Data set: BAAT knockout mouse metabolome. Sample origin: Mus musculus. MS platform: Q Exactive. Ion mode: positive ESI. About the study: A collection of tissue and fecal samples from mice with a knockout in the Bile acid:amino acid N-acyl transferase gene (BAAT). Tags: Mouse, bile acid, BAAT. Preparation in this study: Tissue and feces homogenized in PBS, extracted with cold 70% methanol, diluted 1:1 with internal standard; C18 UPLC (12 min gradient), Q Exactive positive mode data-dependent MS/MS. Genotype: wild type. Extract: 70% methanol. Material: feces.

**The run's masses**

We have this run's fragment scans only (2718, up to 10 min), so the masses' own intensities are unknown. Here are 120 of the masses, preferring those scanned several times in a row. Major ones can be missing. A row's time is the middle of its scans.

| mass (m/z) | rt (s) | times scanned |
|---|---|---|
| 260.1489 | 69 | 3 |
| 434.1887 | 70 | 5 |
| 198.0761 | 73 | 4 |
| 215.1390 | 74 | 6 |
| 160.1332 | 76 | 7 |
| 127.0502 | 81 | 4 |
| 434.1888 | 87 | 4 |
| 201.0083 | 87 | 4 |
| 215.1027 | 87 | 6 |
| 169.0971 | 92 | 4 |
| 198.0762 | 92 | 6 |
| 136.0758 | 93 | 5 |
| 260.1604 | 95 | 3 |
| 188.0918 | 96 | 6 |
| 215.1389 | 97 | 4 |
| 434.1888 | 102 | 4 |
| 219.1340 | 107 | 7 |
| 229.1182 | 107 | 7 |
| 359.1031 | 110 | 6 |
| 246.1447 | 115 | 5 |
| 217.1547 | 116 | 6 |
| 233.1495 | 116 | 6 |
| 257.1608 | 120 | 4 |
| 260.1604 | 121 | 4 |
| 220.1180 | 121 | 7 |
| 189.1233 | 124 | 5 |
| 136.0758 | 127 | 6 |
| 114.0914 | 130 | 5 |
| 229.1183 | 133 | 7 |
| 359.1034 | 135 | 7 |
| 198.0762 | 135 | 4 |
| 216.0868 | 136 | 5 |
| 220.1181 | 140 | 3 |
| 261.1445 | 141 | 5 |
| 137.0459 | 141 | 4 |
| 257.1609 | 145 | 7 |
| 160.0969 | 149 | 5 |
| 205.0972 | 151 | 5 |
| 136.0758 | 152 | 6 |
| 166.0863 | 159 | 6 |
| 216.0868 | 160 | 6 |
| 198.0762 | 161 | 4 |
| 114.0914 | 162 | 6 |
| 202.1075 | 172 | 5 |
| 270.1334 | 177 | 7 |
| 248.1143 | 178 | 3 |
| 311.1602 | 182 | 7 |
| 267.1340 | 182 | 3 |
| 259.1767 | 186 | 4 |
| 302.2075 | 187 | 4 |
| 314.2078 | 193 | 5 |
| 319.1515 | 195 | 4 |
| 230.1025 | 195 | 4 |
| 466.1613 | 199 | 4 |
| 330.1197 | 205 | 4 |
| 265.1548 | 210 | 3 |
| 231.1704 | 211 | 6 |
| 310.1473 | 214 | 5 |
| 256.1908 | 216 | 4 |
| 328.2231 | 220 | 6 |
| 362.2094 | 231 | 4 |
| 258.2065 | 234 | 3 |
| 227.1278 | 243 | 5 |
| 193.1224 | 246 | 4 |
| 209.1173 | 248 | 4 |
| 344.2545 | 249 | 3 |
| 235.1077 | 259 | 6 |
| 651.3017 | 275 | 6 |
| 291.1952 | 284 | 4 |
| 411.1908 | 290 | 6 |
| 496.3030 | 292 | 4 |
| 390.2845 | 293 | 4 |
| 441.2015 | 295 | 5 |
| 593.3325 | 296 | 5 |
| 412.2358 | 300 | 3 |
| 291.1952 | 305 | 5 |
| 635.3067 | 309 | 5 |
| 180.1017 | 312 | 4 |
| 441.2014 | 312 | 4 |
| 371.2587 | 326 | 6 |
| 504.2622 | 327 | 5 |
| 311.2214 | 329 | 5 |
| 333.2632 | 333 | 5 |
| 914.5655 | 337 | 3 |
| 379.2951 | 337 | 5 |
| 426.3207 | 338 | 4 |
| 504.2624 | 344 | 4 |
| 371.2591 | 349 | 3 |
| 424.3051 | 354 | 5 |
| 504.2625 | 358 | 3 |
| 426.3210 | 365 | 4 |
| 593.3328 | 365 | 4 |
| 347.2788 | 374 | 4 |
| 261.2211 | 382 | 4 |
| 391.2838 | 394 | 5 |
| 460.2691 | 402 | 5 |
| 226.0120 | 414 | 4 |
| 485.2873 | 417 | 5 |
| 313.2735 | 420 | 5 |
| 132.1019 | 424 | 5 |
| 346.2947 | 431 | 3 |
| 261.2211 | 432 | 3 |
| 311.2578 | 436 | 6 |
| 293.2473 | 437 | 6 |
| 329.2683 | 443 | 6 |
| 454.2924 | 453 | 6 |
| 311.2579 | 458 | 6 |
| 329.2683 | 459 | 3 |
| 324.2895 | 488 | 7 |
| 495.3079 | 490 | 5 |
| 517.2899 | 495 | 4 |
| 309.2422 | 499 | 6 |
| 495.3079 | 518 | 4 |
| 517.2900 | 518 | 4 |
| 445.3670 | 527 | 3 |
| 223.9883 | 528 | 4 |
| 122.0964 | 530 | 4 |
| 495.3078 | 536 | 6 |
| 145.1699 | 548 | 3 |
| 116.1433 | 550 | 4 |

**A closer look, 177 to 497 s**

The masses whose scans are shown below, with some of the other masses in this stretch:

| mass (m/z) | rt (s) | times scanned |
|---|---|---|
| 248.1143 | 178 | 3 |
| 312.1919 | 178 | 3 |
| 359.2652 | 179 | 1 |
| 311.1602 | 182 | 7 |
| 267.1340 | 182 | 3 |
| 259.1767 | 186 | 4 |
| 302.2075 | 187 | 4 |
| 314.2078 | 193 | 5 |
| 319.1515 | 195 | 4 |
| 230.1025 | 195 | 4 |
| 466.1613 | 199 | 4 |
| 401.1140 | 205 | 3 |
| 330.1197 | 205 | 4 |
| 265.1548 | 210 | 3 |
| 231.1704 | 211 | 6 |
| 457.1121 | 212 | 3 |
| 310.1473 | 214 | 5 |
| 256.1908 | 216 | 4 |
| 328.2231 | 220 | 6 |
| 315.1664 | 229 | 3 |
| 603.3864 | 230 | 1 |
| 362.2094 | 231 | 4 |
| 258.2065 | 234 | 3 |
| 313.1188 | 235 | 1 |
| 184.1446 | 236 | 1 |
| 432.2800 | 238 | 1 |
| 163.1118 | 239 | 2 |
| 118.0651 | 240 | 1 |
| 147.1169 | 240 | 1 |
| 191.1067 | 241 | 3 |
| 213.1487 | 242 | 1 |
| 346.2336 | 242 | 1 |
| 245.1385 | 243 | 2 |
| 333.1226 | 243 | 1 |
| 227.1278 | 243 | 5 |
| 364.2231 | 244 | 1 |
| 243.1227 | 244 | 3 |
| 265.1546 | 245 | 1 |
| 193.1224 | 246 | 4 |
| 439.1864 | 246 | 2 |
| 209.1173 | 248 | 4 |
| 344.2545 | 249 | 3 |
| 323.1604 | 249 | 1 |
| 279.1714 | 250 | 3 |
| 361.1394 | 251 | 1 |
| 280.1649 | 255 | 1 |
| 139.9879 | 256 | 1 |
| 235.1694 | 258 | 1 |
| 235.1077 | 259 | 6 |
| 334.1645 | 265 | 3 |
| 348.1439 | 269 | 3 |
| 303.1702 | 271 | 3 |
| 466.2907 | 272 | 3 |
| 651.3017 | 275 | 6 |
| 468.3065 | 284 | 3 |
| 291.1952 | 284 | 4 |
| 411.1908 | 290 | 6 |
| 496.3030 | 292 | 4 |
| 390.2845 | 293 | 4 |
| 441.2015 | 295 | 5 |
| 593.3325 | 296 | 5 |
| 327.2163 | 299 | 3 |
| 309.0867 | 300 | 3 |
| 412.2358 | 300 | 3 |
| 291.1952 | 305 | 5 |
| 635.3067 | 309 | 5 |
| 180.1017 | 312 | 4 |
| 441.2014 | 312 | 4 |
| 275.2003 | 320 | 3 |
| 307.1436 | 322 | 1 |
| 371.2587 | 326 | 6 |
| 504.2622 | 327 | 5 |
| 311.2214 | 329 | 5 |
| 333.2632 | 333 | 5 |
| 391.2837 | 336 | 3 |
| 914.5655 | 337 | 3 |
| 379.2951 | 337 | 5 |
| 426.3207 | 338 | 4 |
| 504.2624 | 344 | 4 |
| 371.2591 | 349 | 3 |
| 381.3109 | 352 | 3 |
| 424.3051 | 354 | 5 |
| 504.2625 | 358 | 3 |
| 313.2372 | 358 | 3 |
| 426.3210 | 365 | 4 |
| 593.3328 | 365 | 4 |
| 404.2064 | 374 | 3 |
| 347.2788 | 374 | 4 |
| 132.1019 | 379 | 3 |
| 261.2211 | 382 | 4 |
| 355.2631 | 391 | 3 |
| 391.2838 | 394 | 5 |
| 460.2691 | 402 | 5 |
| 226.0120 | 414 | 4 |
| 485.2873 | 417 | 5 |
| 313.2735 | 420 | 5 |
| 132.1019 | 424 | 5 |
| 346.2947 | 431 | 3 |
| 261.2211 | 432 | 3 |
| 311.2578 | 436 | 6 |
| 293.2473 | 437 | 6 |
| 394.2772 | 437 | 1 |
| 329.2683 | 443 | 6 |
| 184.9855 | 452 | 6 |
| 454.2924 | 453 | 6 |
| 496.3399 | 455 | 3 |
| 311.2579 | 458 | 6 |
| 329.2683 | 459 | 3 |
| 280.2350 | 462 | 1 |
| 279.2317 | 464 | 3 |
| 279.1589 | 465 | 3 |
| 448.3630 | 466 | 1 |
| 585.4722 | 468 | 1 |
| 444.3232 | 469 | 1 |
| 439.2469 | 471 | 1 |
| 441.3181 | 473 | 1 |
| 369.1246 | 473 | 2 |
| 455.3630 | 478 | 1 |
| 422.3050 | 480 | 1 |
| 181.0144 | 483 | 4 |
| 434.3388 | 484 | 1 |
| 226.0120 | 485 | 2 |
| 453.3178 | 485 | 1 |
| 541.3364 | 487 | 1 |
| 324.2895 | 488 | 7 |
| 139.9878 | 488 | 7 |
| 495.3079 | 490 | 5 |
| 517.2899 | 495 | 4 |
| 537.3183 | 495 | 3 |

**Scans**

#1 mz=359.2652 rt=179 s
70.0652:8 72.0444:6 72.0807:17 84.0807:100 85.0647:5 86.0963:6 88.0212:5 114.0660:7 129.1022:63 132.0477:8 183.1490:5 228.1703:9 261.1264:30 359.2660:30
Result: C17H35N4O4+; most likely C17H34N4O4 as [M+H]+. No structure assigned. Estimated probability 0.99.
Candidates for C17H34N4O4 [M+H]+, with the chance of each: Lys-Val-Leu, CC(C)CC(NC(=O)C(NC(=O)C(N)CCCCN)C(C)C)C(=O)O, p=8%; Lys-Val-Ile, CCC(C)C(NC(=O)C(NC(=O)C(N)CCCCN)C(C)C)C(=O)O, p=5%; something else, p=87%
Peak formulas, by exact mass: 70.0652: C4H8N+; 72.0444: C3H6NO+; 72.0807: C4H10N+; 84.0807: C5H10N+; 85.0647: C5H9O+; 86.0963: C5H12N+; 114.0660: C4H8N3O+; 129.1022: C6H13N2O+; 183.1490: C10H19N2O+; 228.1703: C11H22N3O2+; 359.2660: C17H35N4O4+ precursor

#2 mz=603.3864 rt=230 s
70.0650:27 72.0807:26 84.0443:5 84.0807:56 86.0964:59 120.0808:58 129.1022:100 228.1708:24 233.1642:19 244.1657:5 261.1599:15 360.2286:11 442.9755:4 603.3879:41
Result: C31H51N6O6+; most likely C31H50N6O6 as [M+H]+. No structure assigned. Estimated probability 0.99.
Candidates for C31H50N6O6 [M+H]+, with the chance of each: CCC(C)C(NC(=O)C(N)Cc1ccccc1)C(=O)NC(C(=O)NC(CCCCN)C(=O)N1CCCC1C(=O)O)C(C)C (in silico), p=7%; CCC(C)C(N)C(=O)NC(Cc1ccccc1)C(=O)NC(C(=O)NC(CCCCN)C(=O)N1CCCC1C(=O)O)C(C)C (in silico), p=4%; something else, p=89%
Peak formulas, by exact mass: 70.0650: C4H8N+; 72.0807: C4H10N+; 84.0443: C4H6NO+; 84.0807: C5H10N+; 86.0964: C5H12N+; 120.0808: C8H10N+; 129.1022: C6H13N2O+; 228.1708: C11H22N3O2+; 233.1642: C14H21N2O+; 244.1657: C11H22N3O3+; 261.1599: C15H21N2O2+; 360.2286: C20H30N3O3+; 603.3879: C31H51N6O6+ precursor

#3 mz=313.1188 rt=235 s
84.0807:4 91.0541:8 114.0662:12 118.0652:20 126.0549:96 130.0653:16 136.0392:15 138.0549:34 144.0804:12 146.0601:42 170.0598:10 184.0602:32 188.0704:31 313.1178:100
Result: [M+H]+ of C17H16N2O4; best candidate, uncertain: Calipyridone C, Cc1cc(O)cc(=O)n1C(Cc1c[nH]c2ccccc12)C(=O)O. Estimated probability 0.53.
Candidates for C17H16N2O4 [M+H]+, with the chance of each: Calipyridone C, Cc1cc(O)cc(=O)n1C(Cc1c[nH]c2ccccc12)C(=O)O, p=53%; something else, p=47%
Peak formulas, by exact mass: 84.0807: C5H10N+; 91.0541: C7H7+; 118.0652: C8H8N+; 126.0549: C6H8NO2+; 130.0653: C9H8N+; 136.0392: C7H6NO2+; 138.0549: C7H8NO2+; 144.0804: C10H10N+; 146.0601: C9H8NO+; 170.0598: C11H8NO+; 184.0602: C8H10NO4+; 188.0704: C11H10NO2+; 313.1178: C17H17N2O4+ precursor

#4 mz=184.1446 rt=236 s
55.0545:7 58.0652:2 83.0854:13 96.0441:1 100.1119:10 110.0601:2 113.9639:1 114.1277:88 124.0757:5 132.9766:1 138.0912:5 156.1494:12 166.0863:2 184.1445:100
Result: C9H18N3O+; most likely C9H17N3O as [M+H]+. No structure assigned. Estimated probability 0.89. Class: Carboxylic acids and derivatives.
Candidates for C9H17N3O [M+H]+, with the chance of each: CCCCCC1C(=O)N=C(N)N1C (in silico), p=16%; something else, p=84%
Peak formulas, by exact mass: 55.0545: C4H7+; 83.0854: C6H11+; 100.1119: C6H14N+ loss of C3H4N2O; 114.1277: C7H16N+ loss of C2H2N2O; 124.0757: C7H10NO+ loss of C2H8N2; 138.0912: C8H12NO+ loss of CH6N2; 156.1494: C8H18N3+ loss of CO; 184.1445: C9H18N3O+ precursor

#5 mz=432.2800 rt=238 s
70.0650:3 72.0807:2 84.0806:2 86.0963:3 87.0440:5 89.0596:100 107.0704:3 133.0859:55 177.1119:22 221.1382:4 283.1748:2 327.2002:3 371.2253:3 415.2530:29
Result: Likely Nonaethylene glycol, OCCOCCOCCOCCOCCOCCOCCOCCOCCO (C18H38O10, [M+NH4]+). Estimated probability 0.88. Class: Organooxygen compounds.
Candidates for C18H38O10 [M+NH4]+, with the chance of each: Nonaethylene glycol, OCCOCCOCCOCCOCCOCCOCCOCCOCCO, p=88%; something else, p=12%
Peak formulas, by exact mass: 87.0440: C4H7O2+; 89.0596: C4H9O2+ (*CCOCCO); 133.0859: C6H13O3+ (*CCOCCOCCO); 177.1119: C8H17O4+ (*CCOCCOCCOCCO); 415.2530: C18H39O10+ loss of NH3

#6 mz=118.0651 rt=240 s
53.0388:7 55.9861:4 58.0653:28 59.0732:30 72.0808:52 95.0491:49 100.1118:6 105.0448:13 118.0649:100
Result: Composition C8H8N+; not identified further.

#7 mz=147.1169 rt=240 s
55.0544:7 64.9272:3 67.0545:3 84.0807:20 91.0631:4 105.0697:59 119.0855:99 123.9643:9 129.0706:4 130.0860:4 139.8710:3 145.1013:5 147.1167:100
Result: Neutral losses: C2H4 to 119.0855, C3H6 to 105.0697. By mass alone: 119.0855 C9H11+, 105.0697 C8H9+, 55.0544 C4H7+.

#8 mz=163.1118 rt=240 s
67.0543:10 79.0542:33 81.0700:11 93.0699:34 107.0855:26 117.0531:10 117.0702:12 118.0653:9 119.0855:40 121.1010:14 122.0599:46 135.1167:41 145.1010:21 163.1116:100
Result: Composition C11H15O+; not identified further. Estimated probability 1.00.
Peak formulas, by exact mass: 67.0543: C5H7+ loss of C6H8O; 79.0542: C6H7+ loss of C5H8O; 81.0700: C6H9+ loss of C5H6O; 93.0699: C7H9+ loss of C4H6O; 107.0855: C8H11+ loss of C3H4O; 117.0702: C9H9+ loss of C2H6O; 119.0855: C9H11+ loss of C2H4O; 121.1010: C9H13+ loss of C2H2O; 135.1167: C10H15+ loss of CO; 145.1010: C11H13+ loss of H2O; 163.1116: C11H15O+ precursor

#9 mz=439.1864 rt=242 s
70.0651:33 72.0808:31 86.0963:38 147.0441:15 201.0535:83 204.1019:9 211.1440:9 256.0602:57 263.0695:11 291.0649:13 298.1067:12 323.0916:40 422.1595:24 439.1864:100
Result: C24H27N2O6+; most likely C24H26N2O6 as [M+H]+. No structure assigned. Estimated probability 0.82.
Peak formulas, by exact mass: 70.0651: C4H8N+; 72.0808: C4H10N+; 86.0963: C5H12N+; 147.0441: C9H7O2+; 201.0535: C12H9O3+; 204.1019: C12H14NO2+; 211.1440: C11H19N2O2+; 256.0602: C14H10NO4+; 263.0695: C17H11O3+; 291.0649: C18H11O4+; 298.1067: C17H16NO4+; 323.0916: C19H15O5+; 422.1595: C24H24NO6+ loss of NH3; 439.1864: C24H27N2O6+ precursor

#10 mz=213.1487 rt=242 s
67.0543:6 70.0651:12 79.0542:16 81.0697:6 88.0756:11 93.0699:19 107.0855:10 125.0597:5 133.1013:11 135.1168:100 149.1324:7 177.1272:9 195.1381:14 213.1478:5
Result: Neutral losses: H2O to 195.1381. By mass alone: 149.1324 C11H17+, 135.1168 C10H15+, 107.0855 C8H11+, 93.0699 C7H9+, 81.0697 C6H9+, 79.0542 C6H7+, 67.0543 C5H7+.

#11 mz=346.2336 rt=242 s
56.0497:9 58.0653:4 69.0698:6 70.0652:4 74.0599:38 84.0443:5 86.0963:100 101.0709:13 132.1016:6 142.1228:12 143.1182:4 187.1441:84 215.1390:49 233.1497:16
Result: C16H32N3O5+; most likely C16H31N3O5 as [M+H]+. No structure assigned. Estimated probability 1.00. Class: Polypeptides.
Candidates for C16H31N3O5 [M+H]+, with the chance of each: Thr-Ile-Ile, CCC(C)C(NC(=O)C(NC(=O)C(N)C(C)O)C(C)CC)C(=O)O, p=13%; Thr-Ile-Leu, CCC(C)C(NC(=O)C(N)C(C)O)C(=O)NC(CC(C)C)C(=O)O, p=7%; Thr-Leu-Ile, CCC(C)C(NC(=O)C(CC(C)C)NC(=O)C(N)C(C)O)C(=O)O, p=5%; something else, p=75%
Peak formulas, by exact mass: 56.0497: C3H6N+; 69.0698: C5H9+; 74.0599: C3H8NO+; 84.0443: C4H6NO+; 86.0963: C5H12N+; 101.0709: C4H9N2O+; 132.1016: C6H14NO2+; 142.1228: C8H16NO+; 143.1182: C7H15N2O+; 187.1441: C9H19N2O2+; 215.1390: C10H19N2O3+; 233.1497: C10H21N2O4+

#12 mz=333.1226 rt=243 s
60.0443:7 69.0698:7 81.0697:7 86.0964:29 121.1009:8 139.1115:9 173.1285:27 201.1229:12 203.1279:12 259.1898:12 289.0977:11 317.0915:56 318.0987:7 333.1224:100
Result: By mass alone: 173.1285 C8H17N2O2+, 139.1115 C9H15O+, 121.1009 C9H13+, 86.0964 C5H12N+, 81.0697 C6H9+, 69.0698 C5H9+, 60.0443 C2H6NO+. Tentative formulas, best first: C12H21N4O5S+ 0.20; C20H17N2O3+ 0.11.

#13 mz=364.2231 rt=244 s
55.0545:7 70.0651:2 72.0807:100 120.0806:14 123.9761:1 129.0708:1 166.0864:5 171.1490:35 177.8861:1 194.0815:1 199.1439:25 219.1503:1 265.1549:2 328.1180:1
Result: [M+H]+ of C19H29N3O4; probably Val-Val-Phe, CC(C)C(N)C(=O)NC(C(=O)NC(Cc1ccccc1)C(=O)O)C(C)C or a near isomer. Estimated probability 0.76. Class: Polypeptides.
Peak formulas, by exact mass: 55.0545: C4H7+; 72.0807: C4H10N+; 120.0806: C8H10N+; 166.0864: C9H12NO2+; 171.1490: C9H19N2O+; 199.1439: C10H19N2O2+

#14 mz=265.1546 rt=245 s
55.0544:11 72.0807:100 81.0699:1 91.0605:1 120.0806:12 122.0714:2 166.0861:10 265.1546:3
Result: [M+H]+ of C14H20N2O3; probably Valylphenylalanine, CC(C)C(N)C(=O)NC(Cc1ccccc1)C(=O)O or a near isomer. Estimated probability 0.77. Class: Carboxylic acids and derivatives.
Peak formulas, by exact mass: 55.0544: C4H7+; 72.0807: C4H10N+; 120.0806: C8H10N+; 166.0861: C9H12NO2+ loss of C5H9NO; 265.1546: C14H21N2O3+ precursor

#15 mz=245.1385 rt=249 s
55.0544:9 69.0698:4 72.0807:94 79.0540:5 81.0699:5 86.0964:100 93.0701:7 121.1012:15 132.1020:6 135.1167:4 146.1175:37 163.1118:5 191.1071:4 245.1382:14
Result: By mass alone: 121.1012 C9H13+, 93.0701 C7H9+, 86.0964 C5H12N+, 79.0540 C6H7+, 72.0807 C4H10N+, 55.0544 C4H7+.

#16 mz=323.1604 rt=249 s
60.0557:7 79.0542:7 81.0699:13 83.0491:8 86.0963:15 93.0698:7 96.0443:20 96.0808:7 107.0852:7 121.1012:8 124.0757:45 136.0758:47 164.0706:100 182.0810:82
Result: Ion formula probably C16H23N2O5+. The call may need more than this one scan. Estimated probability 0.54.
Peak formulas, by exact mass: 79.0542: C6H7+; 81.0699: C6H9+; 83.0491: C5H7O+; 86.0963: C5H12N+; 93.0698: C7H9+; 96.0443: C5H6NO+; 96.0808: C6H10N+; 107.0852: C8H11+; 121.1012: C9H13+; 124.0757: C7H10NO+; 136.0758: C8H10NO+; 164.0706: C9H10NO2+; 182.0810: C9H12NO3+

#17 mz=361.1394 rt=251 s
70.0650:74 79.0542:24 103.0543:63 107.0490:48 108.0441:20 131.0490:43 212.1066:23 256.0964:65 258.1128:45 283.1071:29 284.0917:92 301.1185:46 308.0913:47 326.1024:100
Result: C18H21N2O6+; most likely C18H20N2O6 as [M+H]+. No structure assigned. This scan alone may not settle the call. Estimated probability 0.70.
Peak formulas, by exact mass: 70.0650: C4H8N+; 79.0542: C6H7+; 103.0543: C8H7+; 107.0490: C7H7O+; 108.0441: C6H6NO+; 131.0490: C9H7O+; 212.1066: C14H14NO+; 256.0964: C15H14NO3+; 258.1128: C15H16NO3+; 283.1071: C16H15N2O3+ loss of C2H6O3; 284.0917: C16H14NO4+ loss of C2H7NO2; 301.1185: C16H17N2O4+ loss of C2H4O2; 308.0913: C18H14NO4+ loss of 2 H2O + NH3; 326.1024: C18H16NO5+ loss of H2O + NH3

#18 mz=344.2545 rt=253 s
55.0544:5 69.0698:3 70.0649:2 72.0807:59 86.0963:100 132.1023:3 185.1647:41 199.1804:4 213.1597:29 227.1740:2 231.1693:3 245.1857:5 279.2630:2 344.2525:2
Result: C17H34N3O4+; most likely C17H33N3O4 as [M+H]+. No structure assigned. Estimated probability 0.99. Class: Polypeptides.
Candidates for C17H33N3O4 [M+H]+, with the chance of each: Val-Ile-Ile, CCC(C)C(NC(=O)C(NC(=O)C(N)C(C)C)C(C)CC)C(=O)O, p=6%; Val-Ile-Leu, CCC(C)C(NC(=O)C(N)C(C)C)C(=O)NC(CC(C)C)C(=O)O, p=4%; Val-Leu-Ile, CCC(C)C(NC(=O)C(CC(C)C)NC(=O)C(N)C(C)C)C(=O)O, p=3%; something else, p=87%
Peak formulas, by exact mass: 55.0544: C4H7+; 72.0807: C4H10N+; 86.0963: C5H12N+; 185.1647: C10H21N2O+; 213.1597: C11H21N2O2+; 245.1857: C12H25N2O3+ loss of C5H9NO; 344.2525: C17H34N3O4+ precursor

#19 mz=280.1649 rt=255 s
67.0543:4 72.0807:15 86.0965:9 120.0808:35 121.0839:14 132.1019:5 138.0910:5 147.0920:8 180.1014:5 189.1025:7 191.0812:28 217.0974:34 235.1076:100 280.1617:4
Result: Ion formula probably C14H22N3O3+. Estimated probability 0.86.
Peak formulas, by exact mass: 67.0543: C5H7+; 72.0807: C4H10N+; 86.0965: C5H12N+; 120.0808: C8H10N+; 132.1019: C6H14NO2+; 138.0910: C8H12NO+; 147.0920: C9H11N2+; 180.1014: C10H14NO2+; 189.1025: C11H13N2O+ loss of C3H9NO2; 191.0812: C10H11N2O2+ loss of C4H11NO; 217.0974: C12H13N2O2+; 235.1076: C12H15N2O3+ loss of C2H7N

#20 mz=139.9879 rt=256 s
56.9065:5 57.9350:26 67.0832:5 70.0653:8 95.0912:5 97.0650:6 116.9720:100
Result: Unknown.

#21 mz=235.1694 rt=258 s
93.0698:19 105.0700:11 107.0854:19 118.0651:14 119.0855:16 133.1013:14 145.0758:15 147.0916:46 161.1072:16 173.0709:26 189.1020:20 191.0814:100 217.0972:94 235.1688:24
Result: Ion formula probably C15H23O2+. Some main peaks are unassigned, so the spectrum may be mixed.

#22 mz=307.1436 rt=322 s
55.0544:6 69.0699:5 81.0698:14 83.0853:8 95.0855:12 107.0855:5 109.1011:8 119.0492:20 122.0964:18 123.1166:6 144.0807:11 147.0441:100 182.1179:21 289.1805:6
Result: C19H19N2O2+; most likely C19H18N2O2 as [M+H]+. No structure assigned. Estimated probability 0.97. Class: Indoles and derivatives.
Candidates for C19H18N2O2 [M+H]+, with the chance of each: O=C(C=Cc1ccc(O)cc1)NCCc1c[nH]c2ccccc12, p=51%; O=C(C=Cc1ccc(O)cc1)NCCc1cc2ccccc2[nH]1, p=6%; something else, p=43%
Peak formulas, by exact mass: 55.0544: C4H7+; 69.0699: C5H9+; 81.0698: C6H9+; 83.0853: C6H11+; 95.0855: C7H11+; 107.0855: C8H11+; 109.1011: C8H13+; 119.0492: C8H7O+; 122.0964: C8H12N+; 144.0807: C10H10N+; 147.0441: C9H7O2+

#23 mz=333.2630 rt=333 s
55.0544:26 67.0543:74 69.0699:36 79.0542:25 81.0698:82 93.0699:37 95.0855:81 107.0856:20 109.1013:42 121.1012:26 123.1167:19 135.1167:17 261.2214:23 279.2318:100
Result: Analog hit: FA 18:1;O2 | [M+H]+ | delta +18.0106 | +H2O. Ion formula C18H37O5+. Probably water added: a hydrated form, or a less dehydrated ion of the same compound; the site is not known. Treat the relationship as a lead only.
Peak formulas, by exact mass: 55.0544: C4H7+; 67.0543: C5H7+; 69.0699: C5H9+; 79.0542: C6H7+; 81.0698: C6H9+; 93.0699: C7H9+; 95.0855: C7H11+; 107.0856: C8H11+; 109.1013: C8H13+; 121.1012: C9H13+; 123.1167: C9H15+; 135.1167: C10H15+; 261.2214: C18H29O+; 279.2318: C18H31O2+ loss of 3 H2O

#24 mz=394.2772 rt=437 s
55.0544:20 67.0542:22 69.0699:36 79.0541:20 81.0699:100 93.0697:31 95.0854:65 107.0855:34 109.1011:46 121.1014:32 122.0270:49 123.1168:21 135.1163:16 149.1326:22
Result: Ion formula probably C23H40NO2S+. Estimated probability 0.69.
Candidates for C23H39NO2S [M+H]+, with the chance of each: S-geranylgeranyl-cysteine, CC(C)=CCCC(C)=CCCC(C)=CCCC(C)=CCSCC(N)C(=O)O, p=47%; something else, p=53%
Peak formulas, by exact mass: 55.0544: C4H7+; 67.0542: C5H7+; 69.0699: C5H9+; 79.0541: C6H7+; 81.0699: C6H9+; 93.0697: C7H9+; 95.0854: C7H11+; 107.0855: C8H11+; 109.1011: C8H13+; 121.1014: C9H13+; 122.0270: C3H8NO2S+; 123.1168: C9H15+; 135.1163: C10H15+; 149.1326: C11H17+

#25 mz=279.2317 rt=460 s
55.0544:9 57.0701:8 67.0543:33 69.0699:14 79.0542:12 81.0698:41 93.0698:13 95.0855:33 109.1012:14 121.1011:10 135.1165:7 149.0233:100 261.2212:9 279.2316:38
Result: Composition C18H31O2+; not identified further. Estimated probability 1.00. Class: Fatty Acyls.
Peak formulas, by exact mass: 55.0544: C4H7+; 57.0701: C4H9+; 67.0543: C5H7+; 69.0699: C5H9+; 79.0542: C6H7+; 81.0698: C6H9+; 93.0698: C7H9+; 95.0855: C7H11+; 109.1012: C8H13+; 121.1011: C9H13+; 135.1165: C10H15+; 261.2212: C18H29O+ loss of H2O; 279.2316: C18H31O2+ precursor

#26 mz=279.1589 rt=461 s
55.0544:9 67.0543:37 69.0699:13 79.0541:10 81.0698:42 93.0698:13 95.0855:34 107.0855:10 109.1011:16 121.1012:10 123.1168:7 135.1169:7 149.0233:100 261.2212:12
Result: Tentatively Dibutyl phthalate, CCCCOC(=O)c1ccccc1C(=O)OCCCC or a related isomer (C16H22O4, [M+H]+). Estimated probability 0.66. Class: Benzene and substituted derivatives.
Peak formulas, by exact mass: 55.0544: C4H7+; 67.0543: C5H7+; 69.0699: C5H9+; 79.0541: C6H7+; 81.0698: C6H9+; 93.0698: C7H9+; 95.0855: C7H11+; 107.0855: C8H11+; 109.1011: C8H13+; 121.1012: C9H13+; 123.1168: C9H15+; 135.1169: C10H15+; 149.0233: C8H5O3+

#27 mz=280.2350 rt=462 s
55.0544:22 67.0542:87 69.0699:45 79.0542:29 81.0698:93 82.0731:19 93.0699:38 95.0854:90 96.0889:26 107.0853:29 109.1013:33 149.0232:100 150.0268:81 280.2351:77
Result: Composition C18H31O2+; not identified further. Estimated probability 0.98. Class: Fatty Acyls. The selected precursor is its M+1 isotope peak.

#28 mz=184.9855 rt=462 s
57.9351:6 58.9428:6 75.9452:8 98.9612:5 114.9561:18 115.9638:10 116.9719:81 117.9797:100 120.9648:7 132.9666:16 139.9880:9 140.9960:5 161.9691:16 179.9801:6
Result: Reads as inorganic or metal-containing ion. Estimated probability 0.80.

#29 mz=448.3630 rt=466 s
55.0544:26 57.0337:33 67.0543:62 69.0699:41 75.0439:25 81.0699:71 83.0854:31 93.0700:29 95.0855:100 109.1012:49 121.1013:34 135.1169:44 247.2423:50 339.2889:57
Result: Tentatively Diglyceryl monooleate, CCCCCCCCC=CCCCCCCCC(=O)OCC(O)COCC(O)CO or a related isomer (C24H46O6, [M+NH4]+). Estimated probability 0.51. Class: Glycerolipids.
Candidates for C24H46O6 [M+NH4]+, with the chance of each: Diglyceryl monooleate, CCCCCCCCC=CCCCCCCCC(=O)OCC(O)COCC(O)CO, p=28%; [2-(2,3-dihydroxypropoxy)-3-hydroxypropyl] octadec-9-enoate, CCCCCCCCC=CCCCCCCCC(=O)OCC(CO)OCC(O)CO, p=9%; CCCCCCCCC=CCCCCCCCC(=O)OC(CO)COCC(O)CO, p=6%; something else, p=57%
Peak formulas, by exact mass: 55.0544: C4H7+; 57.0337: C3H5O+; 67.0543: C5H7+; 69.0699: C5H9+; 75.0439: C3H7O2+; 81.0699: C6H9+; 83.0854: C6H11+; 93.0700: C7H9+; 95.0855: C7H11+; 109.1012: C8H13+; 121.1013: C9H13+; 135.1169: C10H15+; 339.2889: C21H39O3+

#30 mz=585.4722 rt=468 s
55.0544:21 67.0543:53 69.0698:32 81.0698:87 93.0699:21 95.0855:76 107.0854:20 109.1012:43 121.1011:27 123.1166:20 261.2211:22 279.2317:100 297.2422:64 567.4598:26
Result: Ion formula probably C34H65O7+.
Peak formulas, by exact mass: 55.0544: C4H7+; 67.0543: C5H7+; 69.0698: C5H9+; 81.0698: C6H9+; 93.0699: C7H9+; 95.0855: C7H11+; 107.0854: C8H11+; 109.1012: C8H13+; 121.1011: C9H13+; 123.1166: C9H15+; 261.2211: C18H29O+; 279.2317: C18H31O2+; 297.2422: C18H33O3+; 567.4598: C34H63O6+ loss of H2O

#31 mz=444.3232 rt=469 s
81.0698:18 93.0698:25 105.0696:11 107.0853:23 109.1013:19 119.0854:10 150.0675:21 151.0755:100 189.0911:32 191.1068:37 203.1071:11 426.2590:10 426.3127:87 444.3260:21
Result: Neutral losses: H2O to 426.3127. Tentative formulas, best first: C24H47NO4P+ 0.67; C26H42N3O3+ 0.10. If right, neutral C24H46NO4P, [M+H]+. Assuming C24H47NO4P+: assigned ions: 426.3127 C24H45NO3P+, 119.0854 C9H11+, 109.1013 C8H13+, 107.0853 C8H11+, 105.0696 C8H9+, 93.0698 C7H9+, 81.0698 C6H9+.

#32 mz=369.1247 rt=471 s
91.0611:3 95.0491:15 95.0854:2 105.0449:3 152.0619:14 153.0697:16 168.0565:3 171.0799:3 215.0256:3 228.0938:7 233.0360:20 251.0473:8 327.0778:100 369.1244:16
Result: Tentatively diphenyl (4-propan-2-ylphenyl) phosphate, CC(C)c1ccc(OP(=O)(Oc2ccccc2)Oc2ccccc2)cc1 or a related isomer (C21H21O4P, [M+H]+). Estimated probability 0.51. Class: Organic phosphoric acids and derivatives.
Peak formulas, by exact mass: 95.0491: C6H7O+; 152.0619: C12H8+•; 153.0697: C12H9+; 233.0360: C12H10O3P+; 251.0473: C12H12O4P+; 327.0778: C18H16O4P+ loss of C3H6; 369.1244: C21H22O4P+ precursor

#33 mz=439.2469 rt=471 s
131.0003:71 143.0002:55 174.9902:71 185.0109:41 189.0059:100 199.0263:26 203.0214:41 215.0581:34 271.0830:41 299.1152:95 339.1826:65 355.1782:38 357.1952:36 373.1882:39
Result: Unassigned.

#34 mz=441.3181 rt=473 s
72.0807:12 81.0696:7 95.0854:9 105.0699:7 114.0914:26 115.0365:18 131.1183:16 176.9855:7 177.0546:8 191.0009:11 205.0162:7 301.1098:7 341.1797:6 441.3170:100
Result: By mass alone: 131.1183 C6H15N2O+, 114.0914 C6H12NO+, 105.0699 C8H9+, 95.0854 C7H11+, 81.0696 C6H9+, 72.0807 C4H10N+. Tentative formulas, best first: C21H41N6O4+ 0.11.

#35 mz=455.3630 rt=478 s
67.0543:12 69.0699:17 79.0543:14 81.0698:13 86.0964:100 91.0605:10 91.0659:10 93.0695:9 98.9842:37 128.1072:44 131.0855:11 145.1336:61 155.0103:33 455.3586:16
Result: C29H47N2O2+; most likely C29H46N2O2 as [M+H]+. No structure assigned. Estimated probability 0.85.
Peak formulas, by exact mass: 67.0543: C5H7+; 69.0699: C5H9+; 79.0543: C6H7+; 81.0698: C6H9+; 86.0964: C5H12N+; 93.0695: C7H9+; 128.1072: C7H14NO+; 131.0855: C10H11+; 145.1336: C7H17N2O+; 455.3586: C29H47N2O2+ precursor

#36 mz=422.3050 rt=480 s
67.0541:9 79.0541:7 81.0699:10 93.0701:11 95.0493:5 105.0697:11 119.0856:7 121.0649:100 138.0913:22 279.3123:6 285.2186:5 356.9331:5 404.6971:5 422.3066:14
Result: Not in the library, but it fragments like FA 20:3 amide of tyramine offset by -4.0313 = -H4. Formula C28H39NO2, [M+H]+. Reads as four fewer hydrogens (two more double bonds or rings). The formula is firmer than the structure.
Peak formulas, by exact mass: 79.0541: C6H7+; 81.0699: C6H9+; 93.0701: C7H9+; 105.0697: C8H9+; 119.0856: C9H11+; 121.0649: C8H9O+; 138.0913: C8H12NO+; 422.3066: C28H40NO2+ precursor

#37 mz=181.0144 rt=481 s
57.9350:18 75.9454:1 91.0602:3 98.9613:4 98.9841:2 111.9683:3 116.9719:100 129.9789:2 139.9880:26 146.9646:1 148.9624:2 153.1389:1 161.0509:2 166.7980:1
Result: Reads as inorganic or metal-containing ion. Estimated probability 0.80.

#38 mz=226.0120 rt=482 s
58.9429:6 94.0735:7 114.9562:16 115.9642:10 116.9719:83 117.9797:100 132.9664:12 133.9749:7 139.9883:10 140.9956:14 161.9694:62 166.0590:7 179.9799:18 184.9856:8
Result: Reads as inorganic or metal-containing ion. Estimated probability 0.80.

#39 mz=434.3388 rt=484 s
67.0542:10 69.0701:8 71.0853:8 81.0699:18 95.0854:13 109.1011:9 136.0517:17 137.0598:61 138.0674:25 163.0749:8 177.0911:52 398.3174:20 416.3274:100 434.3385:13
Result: Neutral losses: H2O to 416.3274, 2 H2O to 398.3174. Tentative formulas, best first: C25H44N3O3+ 0.57. If right, neutral C25H43N3O3, [M+H]+. Assuming C25H44N3O3+: fragment formulas: 416.3274 C25H42N3O2+, 398.3174 C25H40N3O+, 177.0911 C11H13O2+, 163.0749 C10H11O2+, 137.0598 C8H9O2+, 109.1011 C8H13+, 95.0854 C7H11+, 81.0699 C6H9+, 71.0853 C5H11+, 69.0701 C5H9+, 67.0542 C5H7+.

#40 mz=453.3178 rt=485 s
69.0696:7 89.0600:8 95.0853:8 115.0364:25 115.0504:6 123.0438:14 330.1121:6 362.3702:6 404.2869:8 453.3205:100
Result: C24H46NaO6+; most likely C24H46O6 as [M+Na]+. No structure assigned. Estimated probability 0.70.
Candidates for C24H46O6 [M+Na]+, with the chance of each: Sorbitan stearate, CCCCCCCCCCCCCCCCCC(=O)OCC(O)C1OCC(O)C1O, p=46%; something else, p=54%
Peak formulas, by exact mass: 69.0696: C5H9+; 95.0853: C7H11+; 115.0364: C3H8NaO3+; 123.0438: C7H7O2+; 453.3205: C24H46NaO6+ precursor

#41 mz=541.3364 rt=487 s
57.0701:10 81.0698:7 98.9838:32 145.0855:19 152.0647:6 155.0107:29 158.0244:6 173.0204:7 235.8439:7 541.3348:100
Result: By mass alone: 145.0855 C7H13O3+, 81.0698 C6H9+, 57.0701 C4H9+.

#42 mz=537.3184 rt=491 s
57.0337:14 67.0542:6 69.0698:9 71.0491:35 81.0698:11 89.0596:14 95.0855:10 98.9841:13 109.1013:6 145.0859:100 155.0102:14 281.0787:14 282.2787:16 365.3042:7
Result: Ion formula probably C26H50O9P+.
Peak formulas, by exact mass: 57.0337: C3H5O+; 67.0542: C5H7+; 69.0698: C5H9+; 71.0491: C4H7O+; 81.0698: C6H9+; 89.0596: C4H9O2+; 95.0855: C7H11+; 98.9841: H4O4P+; 109.1013: C8H13+; 145.0859: C7H13O3+; 155.0102: C3H8O5P+; 281.0787: C10H18O7P+; 365.3042: C23H41O3+

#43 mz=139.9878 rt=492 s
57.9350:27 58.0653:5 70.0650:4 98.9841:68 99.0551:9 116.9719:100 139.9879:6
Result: Reads as inorganic or metal-containing ion. This scan alone may not settle the call. Estimated probability 0.78.

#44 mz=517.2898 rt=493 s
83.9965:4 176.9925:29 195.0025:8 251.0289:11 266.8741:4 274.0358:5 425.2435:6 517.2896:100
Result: Tentatively the lipid LPG O-18:2 (C24H47O8P, [M+Na]+). Estimated probability 0.65.
Peak formulas, by exact mass: 176.9925: C3H7NaO5P+; 195.0025: C3H9NaO6P+; 251.0289: C6H13NaO7P+; 517.2896: C24H47NaO8P+ precursor

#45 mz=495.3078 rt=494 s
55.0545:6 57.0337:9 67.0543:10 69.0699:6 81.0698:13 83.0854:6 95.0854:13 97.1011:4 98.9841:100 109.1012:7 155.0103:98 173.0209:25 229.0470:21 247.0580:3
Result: Appears at about the same time as scan 44, and the two masses fit one molecule, C24H47O8P, as [M+Na]+ there and [M+H]+ here. That would make the ion C24H48O8P+.
Peak formulas, by exact mass: 55.0545: C4H7+; 57.0337: C3H5O+; 67.0543: C5H7+; 69.0699: C5H9+; 81.0698: C6H9+; 83.0854: C6H11+; 95.0854: C7H11+; 97.1011: C7H13+; 98.9841: H4O4P+; 109.1012: C8H13+; 155.0103: C3H8O5P+; 173.0209: C3H10O6P+; 229.0470: C6H14O7P+

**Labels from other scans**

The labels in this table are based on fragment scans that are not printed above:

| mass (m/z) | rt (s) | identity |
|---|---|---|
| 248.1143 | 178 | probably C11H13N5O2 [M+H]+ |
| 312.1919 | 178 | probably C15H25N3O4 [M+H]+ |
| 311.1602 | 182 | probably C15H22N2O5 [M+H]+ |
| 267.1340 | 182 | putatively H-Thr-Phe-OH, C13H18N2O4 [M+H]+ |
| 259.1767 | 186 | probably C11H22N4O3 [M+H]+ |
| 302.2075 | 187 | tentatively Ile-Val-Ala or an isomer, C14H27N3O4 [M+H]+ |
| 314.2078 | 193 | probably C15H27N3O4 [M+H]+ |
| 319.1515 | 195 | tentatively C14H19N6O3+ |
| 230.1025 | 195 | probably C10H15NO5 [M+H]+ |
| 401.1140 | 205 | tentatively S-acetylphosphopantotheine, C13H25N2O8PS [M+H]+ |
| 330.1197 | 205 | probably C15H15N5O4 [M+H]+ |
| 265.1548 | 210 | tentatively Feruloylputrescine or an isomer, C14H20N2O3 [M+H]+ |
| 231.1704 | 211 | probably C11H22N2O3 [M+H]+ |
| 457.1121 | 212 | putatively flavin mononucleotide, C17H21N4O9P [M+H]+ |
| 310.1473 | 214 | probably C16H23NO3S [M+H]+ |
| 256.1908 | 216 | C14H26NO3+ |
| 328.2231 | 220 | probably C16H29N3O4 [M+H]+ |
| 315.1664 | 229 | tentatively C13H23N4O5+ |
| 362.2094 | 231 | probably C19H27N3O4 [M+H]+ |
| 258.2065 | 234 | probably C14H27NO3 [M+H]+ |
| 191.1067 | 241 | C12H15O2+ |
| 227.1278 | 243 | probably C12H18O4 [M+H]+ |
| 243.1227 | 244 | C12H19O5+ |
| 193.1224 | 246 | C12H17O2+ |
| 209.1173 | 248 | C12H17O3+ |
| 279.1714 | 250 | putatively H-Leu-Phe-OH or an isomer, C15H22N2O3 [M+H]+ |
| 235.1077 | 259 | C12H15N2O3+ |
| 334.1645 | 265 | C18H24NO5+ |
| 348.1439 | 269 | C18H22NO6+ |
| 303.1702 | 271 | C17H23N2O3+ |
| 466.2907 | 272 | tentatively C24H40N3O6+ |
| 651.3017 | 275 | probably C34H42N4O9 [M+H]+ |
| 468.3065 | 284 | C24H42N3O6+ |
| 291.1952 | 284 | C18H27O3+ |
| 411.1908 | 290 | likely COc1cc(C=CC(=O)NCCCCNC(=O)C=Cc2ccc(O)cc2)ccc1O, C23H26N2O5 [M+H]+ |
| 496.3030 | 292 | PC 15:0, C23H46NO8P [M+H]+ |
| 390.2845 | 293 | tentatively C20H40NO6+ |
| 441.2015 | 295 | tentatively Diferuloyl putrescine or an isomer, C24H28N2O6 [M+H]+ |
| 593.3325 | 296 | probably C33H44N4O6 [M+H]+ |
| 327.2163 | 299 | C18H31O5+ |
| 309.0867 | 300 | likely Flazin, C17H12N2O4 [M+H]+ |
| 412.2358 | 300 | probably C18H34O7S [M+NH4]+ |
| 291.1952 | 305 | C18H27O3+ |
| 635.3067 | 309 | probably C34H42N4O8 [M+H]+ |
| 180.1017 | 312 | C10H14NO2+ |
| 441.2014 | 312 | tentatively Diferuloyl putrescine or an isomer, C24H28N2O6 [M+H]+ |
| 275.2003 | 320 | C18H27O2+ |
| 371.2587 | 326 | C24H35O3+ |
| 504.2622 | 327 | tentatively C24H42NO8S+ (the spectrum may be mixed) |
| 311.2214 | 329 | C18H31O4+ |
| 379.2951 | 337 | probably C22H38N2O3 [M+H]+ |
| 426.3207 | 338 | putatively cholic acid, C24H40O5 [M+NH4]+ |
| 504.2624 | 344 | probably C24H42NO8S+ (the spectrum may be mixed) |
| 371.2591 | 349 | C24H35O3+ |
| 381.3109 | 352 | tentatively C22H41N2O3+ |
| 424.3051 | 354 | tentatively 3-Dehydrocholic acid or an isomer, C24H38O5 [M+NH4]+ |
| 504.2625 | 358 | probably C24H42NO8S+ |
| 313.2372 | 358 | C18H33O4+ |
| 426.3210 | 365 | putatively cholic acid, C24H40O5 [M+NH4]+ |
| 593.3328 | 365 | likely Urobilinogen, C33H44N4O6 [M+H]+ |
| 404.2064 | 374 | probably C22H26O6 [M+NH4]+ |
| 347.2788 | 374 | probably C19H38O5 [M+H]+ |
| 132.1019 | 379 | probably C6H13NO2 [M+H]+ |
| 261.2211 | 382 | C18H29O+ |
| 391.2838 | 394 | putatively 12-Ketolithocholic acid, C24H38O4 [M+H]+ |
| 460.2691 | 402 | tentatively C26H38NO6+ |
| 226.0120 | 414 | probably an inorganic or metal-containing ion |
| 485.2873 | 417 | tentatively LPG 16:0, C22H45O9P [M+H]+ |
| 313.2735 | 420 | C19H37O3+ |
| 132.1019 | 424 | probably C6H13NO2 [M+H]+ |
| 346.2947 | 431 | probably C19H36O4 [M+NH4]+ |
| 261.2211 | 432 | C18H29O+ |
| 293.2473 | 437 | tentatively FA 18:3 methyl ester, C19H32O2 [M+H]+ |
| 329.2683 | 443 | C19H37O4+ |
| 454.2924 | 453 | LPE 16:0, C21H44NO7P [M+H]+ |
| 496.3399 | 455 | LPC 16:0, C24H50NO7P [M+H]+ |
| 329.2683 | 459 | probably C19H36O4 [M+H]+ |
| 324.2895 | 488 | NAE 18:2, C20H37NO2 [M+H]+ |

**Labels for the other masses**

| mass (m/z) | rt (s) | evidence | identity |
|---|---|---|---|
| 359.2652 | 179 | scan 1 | probably C17H34N4O4 [M+H]+ |
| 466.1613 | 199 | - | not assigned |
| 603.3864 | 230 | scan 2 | probably C31H50N6O6 [M+H]+ |
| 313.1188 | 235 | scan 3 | tentatively Calipyridone C, C17H16N2O4 [M+H]+ |
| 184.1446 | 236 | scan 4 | probably C9H17N3O [M+H]+ |
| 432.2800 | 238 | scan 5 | likely Nonaethylene glycol, C18H38O10 [M+NH4]+, usually a lab contaminant |
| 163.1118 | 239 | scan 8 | C11H15O+ |
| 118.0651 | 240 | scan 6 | probably C8H8N+ |
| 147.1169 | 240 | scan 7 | not assigned |
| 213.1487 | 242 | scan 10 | not assigned |
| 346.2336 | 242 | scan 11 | probably C16H31N3O5 [M+H]+ |
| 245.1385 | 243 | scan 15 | not assigned |
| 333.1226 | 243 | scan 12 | not assigned |
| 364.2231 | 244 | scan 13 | likely Val-Val-Phe or an isomer, C19H29N3O4 [M+H]+ |
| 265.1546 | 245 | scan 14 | likely Valylphenylalanine or an isomer, C14H20N2O3 [M+H]+ |
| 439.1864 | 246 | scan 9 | probably C24H26N2O6 [M+H]+ |
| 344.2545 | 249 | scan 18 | probably C17H33N3O4 [M+H]+ |
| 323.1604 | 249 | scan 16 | tentatively C16H23N2O5+ |
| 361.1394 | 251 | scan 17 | probably C18H20N2O6 [M+H]+ |
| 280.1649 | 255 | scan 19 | tentatively C14H22N3O3+ |
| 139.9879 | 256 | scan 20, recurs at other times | not assigned (perhaps background, or a peak's tail) |
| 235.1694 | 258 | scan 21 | tentatively C15H23O2+ (the spectrum may be mixed) |
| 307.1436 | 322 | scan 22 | probably C19H18N2O2 [M+H]+ |
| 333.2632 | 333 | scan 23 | C18H37O5+ |
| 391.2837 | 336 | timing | probably [M+H-H2O]+ of the molecule that gives 426.3207 (putatively cholic acid) |
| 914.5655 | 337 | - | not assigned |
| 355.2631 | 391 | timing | probably [M+H-2H2O]+ of the molecule that gives 391.2838 (putatively 12-Ketolithocholic acid) |
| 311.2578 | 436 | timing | probably [M+H-H2O]+ of the molecule that gives 346.2947 (C19H36O4) |
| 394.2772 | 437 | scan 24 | tentatively C23H40NO2S+ |
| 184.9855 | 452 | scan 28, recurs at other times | probably an inorganic or metal-containing ion (perhaps background, or a peak's tail) |
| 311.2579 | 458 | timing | probably [M+H-H2O]+ of the molecule that gives 329.2683 (C19H36O4) |
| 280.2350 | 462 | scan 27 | perhaps an isotope peak of C18H31O2+ |
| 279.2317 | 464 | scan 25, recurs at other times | C18H31O2+ (perhaps background, or a peak's tail) |
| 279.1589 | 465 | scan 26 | tentatively Dibutyl phthalate or an isomer, C16H22O4 [M+H]+, usually a lab contaminant |
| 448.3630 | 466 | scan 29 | tentatively Diglyceryl monooleate or an isomer, C24H46O6 [M+NH4]+ |
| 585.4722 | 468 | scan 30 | tentatively C34H65O7+ |
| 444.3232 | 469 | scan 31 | not assigned |
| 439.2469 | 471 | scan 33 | not assigned |
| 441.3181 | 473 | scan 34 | not assigned |
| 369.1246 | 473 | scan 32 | tentatively diphenyl (4-propan-2-ylphenyl) phosphate or an isomer, C21H21O4P [M+H]+, usually a lab contaminant |
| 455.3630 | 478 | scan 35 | probably C29H46N2O2 [M+H]+ |
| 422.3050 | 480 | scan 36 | probably C28H39NO2 [M+H]+ |
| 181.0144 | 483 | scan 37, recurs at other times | probably an inorganic or metal-containing ion (perhaps background, or a peak's tail) |
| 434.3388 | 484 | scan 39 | not assigned |
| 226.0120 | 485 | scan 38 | probably an inorganic or metal-containing ion |
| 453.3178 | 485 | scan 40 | probably C24H46O6 [M+Na]+ |
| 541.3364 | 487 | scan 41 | not assigned |
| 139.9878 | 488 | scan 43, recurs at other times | probably an inorganic or metal-containing ion (perhaps background, or a peak's tail) |
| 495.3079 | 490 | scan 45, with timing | probably [M+H]+ of the molecule that gives 517.2899 (tentatively LPG O-18:2) |
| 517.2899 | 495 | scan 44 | tentatively LPG O-18:2, C24H47O8P [M+Na]+ |
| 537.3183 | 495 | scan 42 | tentatively C26H50O9P+ |

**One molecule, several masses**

- At 338 s, 2 masses probably come from one molecule, putatively cholic acid (C24H40O5): 426.3207 [M+NH4]+ and 391.2837 [M+H-H2O]+.
- At 394 s, 2 masses probably come from one molecule, putatively 12-Ketolithocholic acid (C24H38O4): 391.2838 [M+H]+ and 355.2631 [M+H-2H2O]+.
- At 431 s, 2 masses probably come from one molecule, C19H36O4: 346.2947 [M+NH4]+ and 311.2578 [M+H-H2O]+.
- At 459 s, 2 masses probably come from one molecule, C19H36O4: 329.2683 [M+H]+ and 311.2579 [M+H-H2O]+.
- At 495 s, 2 masses probably come from one molecule, tentatively LPG O-18:2 (C24H47O8P): 517.2899 [M+Na]+ and 495.3079 [M+H]+.